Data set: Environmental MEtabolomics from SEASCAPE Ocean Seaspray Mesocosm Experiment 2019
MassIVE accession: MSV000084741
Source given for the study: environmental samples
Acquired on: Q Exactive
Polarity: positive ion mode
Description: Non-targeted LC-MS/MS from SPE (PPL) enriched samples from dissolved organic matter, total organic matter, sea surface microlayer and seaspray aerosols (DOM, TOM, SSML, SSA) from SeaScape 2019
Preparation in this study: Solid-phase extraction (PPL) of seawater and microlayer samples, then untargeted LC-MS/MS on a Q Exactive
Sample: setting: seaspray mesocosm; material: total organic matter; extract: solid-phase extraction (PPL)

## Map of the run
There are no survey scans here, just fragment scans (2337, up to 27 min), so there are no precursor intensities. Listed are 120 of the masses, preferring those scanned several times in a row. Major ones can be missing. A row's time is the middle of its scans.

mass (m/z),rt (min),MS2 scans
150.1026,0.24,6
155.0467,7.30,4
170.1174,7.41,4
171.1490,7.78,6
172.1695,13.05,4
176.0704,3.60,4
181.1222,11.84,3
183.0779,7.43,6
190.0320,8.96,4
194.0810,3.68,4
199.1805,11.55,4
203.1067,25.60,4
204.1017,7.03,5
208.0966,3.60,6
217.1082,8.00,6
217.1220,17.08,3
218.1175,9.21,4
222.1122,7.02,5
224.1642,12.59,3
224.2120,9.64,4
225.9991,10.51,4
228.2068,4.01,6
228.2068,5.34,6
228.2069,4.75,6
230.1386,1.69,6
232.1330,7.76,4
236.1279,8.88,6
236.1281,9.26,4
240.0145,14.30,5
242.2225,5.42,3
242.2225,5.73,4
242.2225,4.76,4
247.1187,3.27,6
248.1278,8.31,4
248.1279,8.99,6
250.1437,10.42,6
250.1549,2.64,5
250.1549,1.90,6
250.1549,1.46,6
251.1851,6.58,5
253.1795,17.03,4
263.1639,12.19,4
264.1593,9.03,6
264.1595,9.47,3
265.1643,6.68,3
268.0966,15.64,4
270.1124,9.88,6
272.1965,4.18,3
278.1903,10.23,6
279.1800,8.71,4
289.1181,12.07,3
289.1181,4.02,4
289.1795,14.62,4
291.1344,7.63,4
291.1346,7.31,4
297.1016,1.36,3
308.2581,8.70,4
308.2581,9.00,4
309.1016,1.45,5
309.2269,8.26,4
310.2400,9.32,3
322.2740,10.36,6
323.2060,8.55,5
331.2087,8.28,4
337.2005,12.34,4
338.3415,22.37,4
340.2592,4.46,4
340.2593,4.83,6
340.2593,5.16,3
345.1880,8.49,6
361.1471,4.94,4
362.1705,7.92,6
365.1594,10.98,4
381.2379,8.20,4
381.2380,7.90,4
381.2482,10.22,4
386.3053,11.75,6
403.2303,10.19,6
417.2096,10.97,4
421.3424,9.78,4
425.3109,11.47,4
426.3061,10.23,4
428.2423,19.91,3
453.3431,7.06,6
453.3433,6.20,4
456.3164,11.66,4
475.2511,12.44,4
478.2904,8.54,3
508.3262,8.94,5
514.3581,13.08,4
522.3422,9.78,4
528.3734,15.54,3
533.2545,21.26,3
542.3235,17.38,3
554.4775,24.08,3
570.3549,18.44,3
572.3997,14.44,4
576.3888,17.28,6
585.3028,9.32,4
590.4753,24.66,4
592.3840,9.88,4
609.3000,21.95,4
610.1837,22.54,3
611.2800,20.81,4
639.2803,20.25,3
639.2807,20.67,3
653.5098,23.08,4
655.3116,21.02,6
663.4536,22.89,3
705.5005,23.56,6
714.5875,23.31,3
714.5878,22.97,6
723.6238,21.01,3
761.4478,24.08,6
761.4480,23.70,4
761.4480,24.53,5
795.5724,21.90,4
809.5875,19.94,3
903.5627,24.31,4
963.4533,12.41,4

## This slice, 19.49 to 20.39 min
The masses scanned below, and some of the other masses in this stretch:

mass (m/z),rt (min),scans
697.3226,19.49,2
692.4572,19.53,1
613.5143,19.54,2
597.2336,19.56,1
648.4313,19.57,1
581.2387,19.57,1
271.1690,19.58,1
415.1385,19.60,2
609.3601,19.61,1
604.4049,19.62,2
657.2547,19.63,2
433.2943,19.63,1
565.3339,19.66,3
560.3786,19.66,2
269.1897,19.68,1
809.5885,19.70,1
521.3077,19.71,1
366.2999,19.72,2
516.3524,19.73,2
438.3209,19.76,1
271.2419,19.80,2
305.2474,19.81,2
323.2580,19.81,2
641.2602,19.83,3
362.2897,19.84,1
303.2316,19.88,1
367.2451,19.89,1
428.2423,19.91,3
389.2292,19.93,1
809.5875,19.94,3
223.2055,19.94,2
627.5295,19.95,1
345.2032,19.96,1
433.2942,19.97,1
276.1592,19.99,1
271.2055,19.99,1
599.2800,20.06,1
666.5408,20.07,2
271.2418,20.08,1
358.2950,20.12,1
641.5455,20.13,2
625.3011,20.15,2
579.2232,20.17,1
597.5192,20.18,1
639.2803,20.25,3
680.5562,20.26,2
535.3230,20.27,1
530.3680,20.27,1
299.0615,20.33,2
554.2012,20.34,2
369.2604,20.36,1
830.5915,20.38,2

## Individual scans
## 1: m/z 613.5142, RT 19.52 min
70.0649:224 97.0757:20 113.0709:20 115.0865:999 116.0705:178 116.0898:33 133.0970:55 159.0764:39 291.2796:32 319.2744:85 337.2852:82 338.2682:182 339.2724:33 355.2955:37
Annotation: Ion C35H69N2O6+, likely [M+H]+ of C35H68N2O6; structure open.
Peaks: 70.0649: C4H8N+; 115.0865: C5H11N2O+; 116.0705: C5H10NO2+; 133.0970: C5H13N2O2+; 319.2744: C20H35N2O+; 337.2852: C20H37N2O2+; 338.2682: C20H36NO3+
Ranked candidates for C35H68N2O6 [M+H]+: CC(C)CCCCCCCCCC(O)CC(=O)OC(CCCCCCCCCC(C)C)CC(=O)NC(CCCN)C(=O)O (in silico), p=0.13; something else, p=0.87

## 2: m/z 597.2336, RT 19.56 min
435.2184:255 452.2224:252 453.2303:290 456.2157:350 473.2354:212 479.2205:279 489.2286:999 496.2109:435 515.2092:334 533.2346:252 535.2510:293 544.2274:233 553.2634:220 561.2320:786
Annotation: Ion formula probably C32H37O11+. This scan alone may not settle the call.

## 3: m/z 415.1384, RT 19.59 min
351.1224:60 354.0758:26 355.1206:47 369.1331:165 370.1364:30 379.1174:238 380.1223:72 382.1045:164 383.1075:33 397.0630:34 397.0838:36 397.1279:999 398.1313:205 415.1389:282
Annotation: Ion C22H23O8+, likely [M+H]+ of C22H22O8; structure open.
Peaks: 351.1224: C21H19O5+ loss of CH2O2 + H2O; 369.1331: C21H21O6+ loss of CH2O2; 379.1174: C22H19O6+ loss of 2 H2O; 382.1045: C21H18O7+•; 397.1279: C22H21O7+ loss of H2O; 415.1389: C22H23O8+ precursor

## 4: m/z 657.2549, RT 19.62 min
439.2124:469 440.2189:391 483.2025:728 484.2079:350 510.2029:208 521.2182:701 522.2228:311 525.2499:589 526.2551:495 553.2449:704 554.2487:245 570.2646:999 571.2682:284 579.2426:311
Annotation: Ion C35H37N4O9+, likely [M+H]+ of C35H36N4O9; structure open. This scan alone may not settle the call.
Peaks: 510.2029: C30H28N3O5+ loss of C5H9NO4; 525.2499: C31H33N4O4+ loss of C4H4O5; 526.2551: C31H34N4O4+•; 553.2449: C32H33N4O5+ loss of C3H4O4

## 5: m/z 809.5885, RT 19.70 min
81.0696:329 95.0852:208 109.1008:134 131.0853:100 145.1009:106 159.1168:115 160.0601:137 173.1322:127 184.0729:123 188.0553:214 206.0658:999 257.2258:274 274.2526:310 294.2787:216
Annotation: Low-mass fragments fit 173.1322 C13H17+, 159.1168 C12H15+, 145.1009 C11H13+, 131.0853 C10H11+, 109.1008 C8H13+, 95.0852 C7H11+, 81.0696 C6H9+.

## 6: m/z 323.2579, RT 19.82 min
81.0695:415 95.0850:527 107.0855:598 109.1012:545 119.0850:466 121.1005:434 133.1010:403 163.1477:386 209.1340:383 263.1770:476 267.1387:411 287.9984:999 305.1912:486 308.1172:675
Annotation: Ion formula probably C20H35O3+.

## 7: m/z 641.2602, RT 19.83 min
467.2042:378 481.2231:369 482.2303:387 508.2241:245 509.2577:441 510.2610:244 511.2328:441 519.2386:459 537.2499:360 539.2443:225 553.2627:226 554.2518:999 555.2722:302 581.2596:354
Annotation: Ion formula probably C35H37N4O8+.
Peaks: 467.2042: C25H29N3O6+•; 510.2610: C31H34N4O3+•; 537.2499: C32H33N4O4+ loss of C3H4O4; 555.2722: C33H37N3O5+•

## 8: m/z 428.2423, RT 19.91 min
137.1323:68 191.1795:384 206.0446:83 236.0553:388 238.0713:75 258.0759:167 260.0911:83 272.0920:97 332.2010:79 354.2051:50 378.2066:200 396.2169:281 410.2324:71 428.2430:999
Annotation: Composition C25H34NO5+; not identified further.
Peaks: 137.1323: C10H17+; 191.1795: C14H23+; 206.0446: C10H8NO4+; 236.0553: C11H10NO5+ loss of C14H24; 238.0713: C11H12NO5+ loss of C14H22; 258.0759: C14H12NO4+ loss of C11H22O; 260.0911: C14H14NO4+ loss of C11H20O; 272.0920: C15H14NO4+ loss of C10H20O; 332.2010: C23H26NO+; 354.2051: C22H28NO3+ loss of C3H6O2; 378.2066: C24H28NO3+; 396.2169: C24H30NO4+ loss of CH4O; 410.2324: C25H32NO4+ loss of H2O; 428.2430: C25H34NO5+ precursor

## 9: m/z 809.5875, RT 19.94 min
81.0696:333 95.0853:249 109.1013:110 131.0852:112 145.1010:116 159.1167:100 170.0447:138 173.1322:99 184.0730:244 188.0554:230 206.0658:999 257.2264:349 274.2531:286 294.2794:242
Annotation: Low-mass fragments fit 173.1322 C13H17+, 170.0447 C7H8NO4+, 159.1167 C12H15+, 145.1010 C11H13+, 131.0852 C10H11+, 109.1013 C8H13+, 95.0853 C7H11+, 81.0696 C6H9+.

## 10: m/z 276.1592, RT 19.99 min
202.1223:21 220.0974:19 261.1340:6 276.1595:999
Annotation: Composition C16H22NO3+; not identified further.
Peaks: 202.1223: C13H16NO+ loss of C3H6O2; 220.0974: C12H14NO3+ loss of C4H8; 276.1595: C16H22NO3+ precursor

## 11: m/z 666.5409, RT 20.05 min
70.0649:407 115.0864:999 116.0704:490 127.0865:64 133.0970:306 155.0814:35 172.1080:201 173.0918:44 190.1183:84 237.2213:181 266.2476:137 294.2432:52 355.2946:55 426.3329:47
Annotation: Ion formula probably C38H72N3O6+.
Peaks: 70.0649: C4H8N+; 115.0864: C5H11N2O+; 116.0704: C5H10NO2+; 127.0865: C6H11N2O+; 133.0970: C5H13N2O2+; 172.1080: C7H14N3O2+; 173.0918: C7H13N2O3+; 190.1183: C7H16N3O3+; 237.2213: C16H29O+; 266.2476: C17H32NO+; 294.2432: C18H32NO2+; 355.2946: C20H39N2O3+; 426.3329: C23H44N3O4+

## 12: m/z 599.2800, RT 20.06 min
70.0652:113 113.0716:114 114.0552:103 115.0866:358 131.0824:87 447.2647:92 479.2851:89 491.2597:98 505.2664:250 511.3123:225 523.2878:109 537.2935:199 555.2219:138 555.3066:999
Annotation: Low-mass fragments fit 115.0866 C5H11N2O+, 114.0552 C5H8NO2+, 70.0652 C4H8N+.

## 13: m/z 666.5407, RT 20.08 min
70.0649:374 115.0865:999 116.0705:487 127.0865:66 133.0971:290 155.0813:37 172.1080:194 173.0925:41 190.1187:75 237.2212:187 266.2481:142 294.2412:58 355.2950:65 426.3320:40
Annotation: Ion formula probably C38H72N3O6+.
Peaks: 70.0649: C4H8N+; 115.0865: C5H11N2O+; 116.0705: C5H10NO2+; 127.0865: C6H11N2O+; 133.0971: C5H13N2O2+; 172.1080: C7H14N3O2+; 173.0925: C7H13N2O3+; 190.1187: C7H16N3O3+; 237.2212: C16H29O+; 266.2481: C17H32NO+; 355.2950: C20H39N2O3+

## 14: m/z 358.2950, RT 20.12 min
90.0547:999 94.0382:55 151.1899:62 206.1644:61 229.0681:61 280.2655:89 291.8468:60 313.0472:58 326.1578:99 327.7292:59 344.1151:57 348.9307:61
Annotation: Composition C20H40NO4+; not identified further. Class: Carboxylic acids and derivatives.
Peaks: 90.0547: C3H8NO2+

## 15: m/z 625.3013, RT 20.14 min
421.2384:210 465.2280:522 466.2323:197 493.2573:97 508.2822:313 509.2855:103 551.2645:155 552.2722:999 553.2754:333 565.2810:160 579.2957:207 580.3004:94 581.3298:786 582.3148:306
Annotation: Ion C36H41N4O6+, likely [M+H]+ of C36H40N4O6; structure open. Class: Tetrapyrroles and derivatives.
Peaks: 493.2573: C30H37O6+ loss of C6H4N4; 551.2645: C33H35N4O4+ loss of C3H6O2; 565.2810: C34H37N4O4+ loss of C2H4O2; 579.2957: C35H39N4O4+ loss of CH2O2
Ranked candidates for C36H40N4O6 [M+H]+: C=CC1=C(C)C2=NC1=CC1=NC(=CC3=C(C)C(=C(O)O)C(=N3)C(CC(=O)OCC)=C3NC(=C2)C(C)C3CCC(=O)O)C(CC)=C1C, p=0.08; CCC1=C(C)C2=CC3=C(C=CO)C(C)(O)C(=CC4=NC(=CC5=NC(=CC1=N2)C(C)=C5CCC(=O)OC)C(CCC(=O)OC)=C4C)N3, p=0.06; something else, p=0.86

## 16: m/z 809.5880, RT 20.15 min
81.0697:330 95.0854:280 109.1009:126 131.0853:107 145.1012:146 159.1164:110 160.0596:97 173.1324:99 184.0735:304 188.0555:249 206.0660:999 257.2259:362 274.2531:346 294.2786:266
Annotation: Low-mass fragments fit 173.1324 C13H17+, 159.1164 C12H15+, 145.1012 C11H13+, 131.0853 C10H11+, 109.1009 C8H13+, 95.0854 C7H11+, 81.0697 C6H9+.

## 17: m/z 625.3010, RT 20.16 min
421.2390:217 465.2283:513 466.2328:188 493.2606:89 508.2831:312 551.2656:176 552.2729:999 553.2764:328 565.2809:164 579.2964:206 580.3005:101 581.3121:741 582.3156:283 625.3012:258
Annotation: Ion C36H41N4O6+, likely [M+H]+ of C36H40N4O6; structure open.
Peaks: 421.2390: C28H29N4+; 508.2831: C34H38NO3+ loss of C2H3N3O3; 551.2656: C33H35N4O4+ loss of C3H6O2; 552.2729: C35H38NO5+ loss of CH3N3O; 565.2809: C34H37N4O4+ loss of C2H4O2; 579.2964: C35H39N4O4+ loss of CH2O2; 581.3121: C35H41N4O4+ loss of CO2; 625.3012: C36H41N4O6+ precursor
Ranked candidates for C36H40N4O6 [M+H]+: C=Cc1c(C)c2cc3nc(c(CC(=O)OC)c4nc(cc5[nH]c(cc1[nH]2)c(C)c5CC)C(C)=C4C(=O)O)C(CCC(=O)OC)C3C, p=0.22; something else, p=0.78

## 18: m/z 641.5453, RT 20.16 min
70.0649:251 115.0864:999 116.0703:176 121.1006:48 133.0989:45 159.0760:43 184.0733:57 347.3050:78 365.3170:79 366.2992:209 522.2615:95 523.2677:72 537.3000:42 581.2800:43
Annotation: Ion C37H73N2O6+, likely [M+H]+ of C37H72N2O6; structure open. Class: Carboxylic acids and derivatives.
Peaks: 70.0649: C4H8N+; 115.0864: C5H11N2O+; 116.0703: C5H10NO2+; 121.1006: C9H13+; 159.0760: C6H11N2O3+; 347.3050: C22H39N2O+; 365.3170: C22H41N2O2+; 366.2992: C22H40NO3+
Ranked candidates for C37H72N2O6 [M+H]+: CC(C)CCCCCCCCCCCC(CC(=O)NC(CCCN)C(=O)O)OC(=O)CC(O)CCCCCCCCCC(C)C (in silico), p=0.12; CC(C)CCCCCCCCCCCC(O)CC(=O)NC(CCCN)C(=O)OC(CCCCCCCCCC(C)C)CC(=O)O (in silico), p=0.04; something else, p=0.84

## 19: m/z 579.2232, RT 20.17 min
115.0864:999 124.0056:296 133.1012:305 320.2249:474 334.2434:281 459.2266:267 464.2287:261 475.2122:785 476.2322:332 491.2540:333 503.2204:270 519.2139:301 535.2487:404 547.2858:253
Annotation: Low-mass fragments fit 133.1012 C10H13+, 115.0864 C5H11N2O+.

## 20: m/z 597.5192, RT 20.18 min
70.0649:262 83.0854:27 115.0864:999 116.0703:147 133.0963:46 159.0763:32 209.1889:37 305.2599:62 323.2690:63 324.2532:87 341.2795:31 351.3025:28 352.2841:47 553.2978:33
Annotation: Ion C35H69N2O5+, likely [M+H]+ of C35H68N2O5; structure open.
Peaks: 70.0649: C4H8N+; 115.0864: C5H11N2O+; 116.0703: C5H10NO2+; 133.0963: C5H13N2O2+; 323.2690: C19H35N2O2+; 324.2532: C19H34NO3+; 352.2841: C21H38NO3+
Ranked candidates for C35H68N2O5 [M+H]+: CCCCCCCCCCCCCCCC(=O)OC(CCCCCCCCCCC)CC(=O)NC(CCCN)C(=O)O (in silico), p=0.17; CCCCCCCCCCCCCCCC(=O)OC(CCCCCC)CCCCCCC(=O)NC(CCCN)C(=O)O, p=0.13; something else, p=0.70

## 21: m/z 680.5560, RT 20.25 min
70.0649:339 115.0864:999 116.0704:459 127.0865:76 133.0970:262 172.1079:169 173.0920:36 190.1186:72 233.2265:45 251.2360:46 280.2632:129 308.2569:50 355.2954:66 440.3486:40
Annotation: Ion formula probably C39H74N3O6+.
Peaks: 70.0649: C4H8N+; 115.0864: C5H11N2O+; 116.0704: C5H10NO2+; 127.0865: C6H11N2O+; 133.0970: C5H13N2O2+; 172.1079: C7H14N3O2+; 190.1186: C7H16N3O3+; 233.2265: C17H29+; 251.2360: C17H31O+; 280.2632: C18H34NO+; 355.2954: C20H39N2O3+; 440.3486: C24H46N3O4+

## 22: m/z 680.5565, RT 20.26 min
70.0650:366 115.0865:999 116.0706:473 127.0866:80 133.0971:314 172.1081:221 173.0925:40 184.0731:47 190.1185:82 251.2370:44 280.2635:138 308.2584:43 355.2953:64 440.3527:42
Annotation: Ion formula probably C39H74N3O6+.
Peaks: 70.0650: C4H8N+; 115.0865: C5H11N2O+; 116.0706: C5H10NO2+; 127.0866: C6H11N2O+; 133.0971: C5H13N2O2+; 172.1081: C7H14N3O2+; 173.0925: C7H13N2O3+; 190.1185: C7H16N3O3+; 251.2370: C17H31O+; 280.2635: C18H34NO+; 308.2584: C19H34NO2+; 355.2953: C20H39N2O3+

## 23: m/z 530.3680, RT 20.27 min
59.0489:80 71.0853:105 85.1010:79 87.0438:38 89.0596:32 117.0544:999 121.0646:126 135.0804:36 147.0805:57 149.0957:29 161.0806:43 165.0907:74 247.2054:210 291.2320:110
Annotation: Tentatively CCCCCCCCCc1ccc(OCCOCCOCCOCCOCCOCC(=O)OC)cc1 or a related isomer (C28H48O8, [M+NH4]+).
Peaks: 59.0489: C3H7O+; 71.0853: C5H11+; 85.1010: C6H13+; 117.0544: C5H9O3+; 121.0646: C8H9O+; 147.0805: C10H11O+; 161.0806: C7H13O4+; 165.0907: C10H13O2+; 247.2054: C17H27O+; 291.2320: C19H31O2+
Ranked candidates for C28H48O8 [M+NH4]+: CCCCCCCCCc1ccc(OCCOCCOCCOCCOCCOCC(=O)OC)cc1, p=0.27; CCCCCCC(C)(C)c1ccc(OCCOCCOCCOCCOCCOCC(=O)OC)cc1 (in silico), p=0.09; something else, p=0.64

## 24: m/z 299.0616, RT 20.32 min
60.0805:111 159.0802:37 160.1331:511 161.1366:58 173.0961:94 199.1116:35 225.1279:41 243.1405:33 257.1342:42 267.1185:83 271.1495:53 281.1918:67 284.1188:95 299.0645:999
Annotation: Low-mass fragments fit 60.0805 C3H10N+.

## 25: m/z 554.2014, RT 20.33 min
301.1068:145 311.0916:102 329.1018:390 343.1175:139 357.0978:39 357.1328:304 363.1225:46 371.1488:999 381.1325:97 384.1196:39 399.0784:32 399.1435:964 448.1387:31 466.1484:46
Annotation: Candidate ion formulas, none certain: C29H32NO10+, score 0.90. Under C29H32NO10+: fragment formulas: 466.1484 C25H24NO8+, 399.1435 C22H23O7+, 381.1325 C22H21O6+, 371.1488 C21H23O6+, 363.1225 C22H19O5+, 357.1328 C20H21O6+, 343.1175 C19H19O6+, 329.1018 C18H17O6+, 311.0916 C18H15O5+, 301.1068 C17H17O5+.

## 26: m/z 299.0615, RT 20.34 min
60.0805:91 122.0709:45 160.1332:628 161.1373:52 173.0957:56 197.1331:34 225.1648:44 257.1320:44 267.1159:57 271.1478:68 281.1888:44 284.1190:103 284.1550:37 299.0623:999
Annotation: Low-mass fragments fit 60.0805 C3H10N+.

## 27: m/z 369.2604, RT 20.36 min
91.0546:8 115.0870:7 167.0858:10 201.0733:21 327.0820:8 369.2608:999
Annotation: Ion C19H38NaO5+, likely [M+Na]+ of C19H38O5; structure open. This ion alone may not settle the call.
Peaks: 91.0546: C7H7+; 201.0733: C7H14NaO5+ loss of C12H24; 369.2608: C19H38NaO5+ precursor

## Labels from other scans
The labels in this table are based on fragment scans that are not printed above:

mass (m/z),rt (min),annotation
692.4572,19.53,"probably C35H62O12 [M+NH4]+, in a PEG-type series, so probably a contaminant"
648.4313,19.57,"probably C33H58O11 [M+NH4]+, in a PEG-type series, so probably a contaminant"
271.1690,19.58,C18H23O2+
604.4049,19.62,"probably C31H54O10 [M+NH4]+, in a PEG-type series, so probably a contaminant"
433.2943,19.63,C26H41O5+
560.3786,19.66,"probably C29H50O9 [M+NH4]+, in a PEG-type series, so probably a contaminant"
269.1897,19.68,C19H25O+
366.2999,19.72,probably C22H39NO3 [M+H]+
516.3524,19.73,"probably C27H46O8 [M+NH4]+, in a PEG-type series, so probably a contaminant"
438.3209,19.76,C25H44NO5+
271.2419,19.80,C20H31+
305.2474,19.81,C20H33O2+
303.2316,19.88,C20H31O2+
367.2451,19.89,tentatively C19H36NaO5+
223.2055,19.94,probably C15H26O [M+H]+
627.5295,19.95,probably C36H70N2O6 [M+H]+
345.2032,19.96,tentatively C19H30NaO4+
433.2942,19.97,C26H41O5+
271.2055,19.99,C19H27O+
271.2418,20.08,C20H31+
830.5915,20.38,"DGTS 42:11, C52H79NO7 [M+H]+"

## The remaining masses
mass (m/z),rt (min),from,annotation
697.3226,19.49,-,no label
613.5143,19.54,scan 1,probably C35H68N2O6 [M+H]+
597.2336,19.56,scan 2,tentatively C32H37O11+
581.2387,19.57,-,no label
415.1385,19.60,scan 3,probably C22H22O8 [M+H]+
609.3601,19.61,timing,"probably [M+Na]+ of the molecule that gives 604.4049 (C31H54O10), in a PEG-type series, so probably a contaminant"
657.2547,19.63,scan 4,probably C35H36N4O9 [M+H]+
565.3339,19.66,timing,"probably [M+Na]+ of the molecule that gives 560.3786 (C29H50O9), in a PEG-type series, so probably a contaminant"
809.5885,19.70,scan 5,no label
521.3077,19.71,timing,"probably [M+Na]+ of the molecule that gives 516.3524 (C27H46O8), in a PEG-type series, so probably a contaminant"
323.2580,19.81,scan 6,tentatively C20H35O3+
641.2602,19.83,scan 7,tentatively C35H37N4O8+
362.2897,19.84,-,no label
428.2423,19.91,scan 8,C25H34NO5+
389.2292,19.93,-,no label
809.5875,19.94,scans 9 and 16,no label
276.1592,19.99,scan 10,C16H22NO3+
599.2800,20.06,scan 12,no label
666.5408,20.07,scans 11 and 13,tentatively C38H72N3O6+
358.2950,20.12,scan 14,C20H40NO4+
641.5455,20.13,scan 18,probably C37H72N2O6 [M+H]+
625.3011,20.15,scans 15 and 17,probably C36H40N4O6 [M+H]+
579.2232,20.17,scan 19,no label
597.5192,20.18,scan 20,probably C35H68N2O5 [M+H]+
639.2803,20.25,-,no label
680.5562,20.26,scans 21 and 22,tentatively C39H74N3O6+
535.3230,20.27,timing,"probably [M+Na]+ of the molecule that gives 530.3680 (tentatively CCCCCCCCCc1ccc(OCCOCCOCCOCCOCCOCC(=O)OC)cc1 or an isomer), usually a lab contaminant"
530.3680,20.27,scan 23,"tentatively CCCCCCCCCc1ccc(OCCOCCOCCOCCOCCOCC(=O)OC)cc1 or an isomer, C28H48O8 [M+NH4]+, usually a lab contaminant"
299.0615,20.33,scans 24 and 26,no label
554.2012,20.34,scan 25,no label
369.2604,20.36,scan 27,probably C19H38O5 [M+Na]+

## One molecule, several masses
- At 19.62 min, 2 masses probably come from one molecule, C31H54O10, in a PEG-type series, so probably a contaminant: 604.4049 [M+NH4]+ and 609.3601 [M+Na]+.
- At 19.66 min, 2 masses probably come from one molecule, C29H50O9, in a PEG-type series, so probably a contaminant: 560.3786 [M+NH4]+ and 565.3339 [M+Na]+.
- At 19.73 min, 2 masses probably come from one molecule, C27H46O8, in a PEG-type series, so probably a contaminant: 516.3524 [M+NH4]+ and 521.3077 [M+Na]+.
- At 20.27 min, 2 masses probably come from one molecule, tentatively CCCCCCCCCc1ccc(OCCOCCOCCOCCOCCOCC(=O)OC)cc1 or an isomer (C28H48O8), usually a lab contaminant: 530.3680 [M+NH4]+ and 535.3230 [M+Na]+.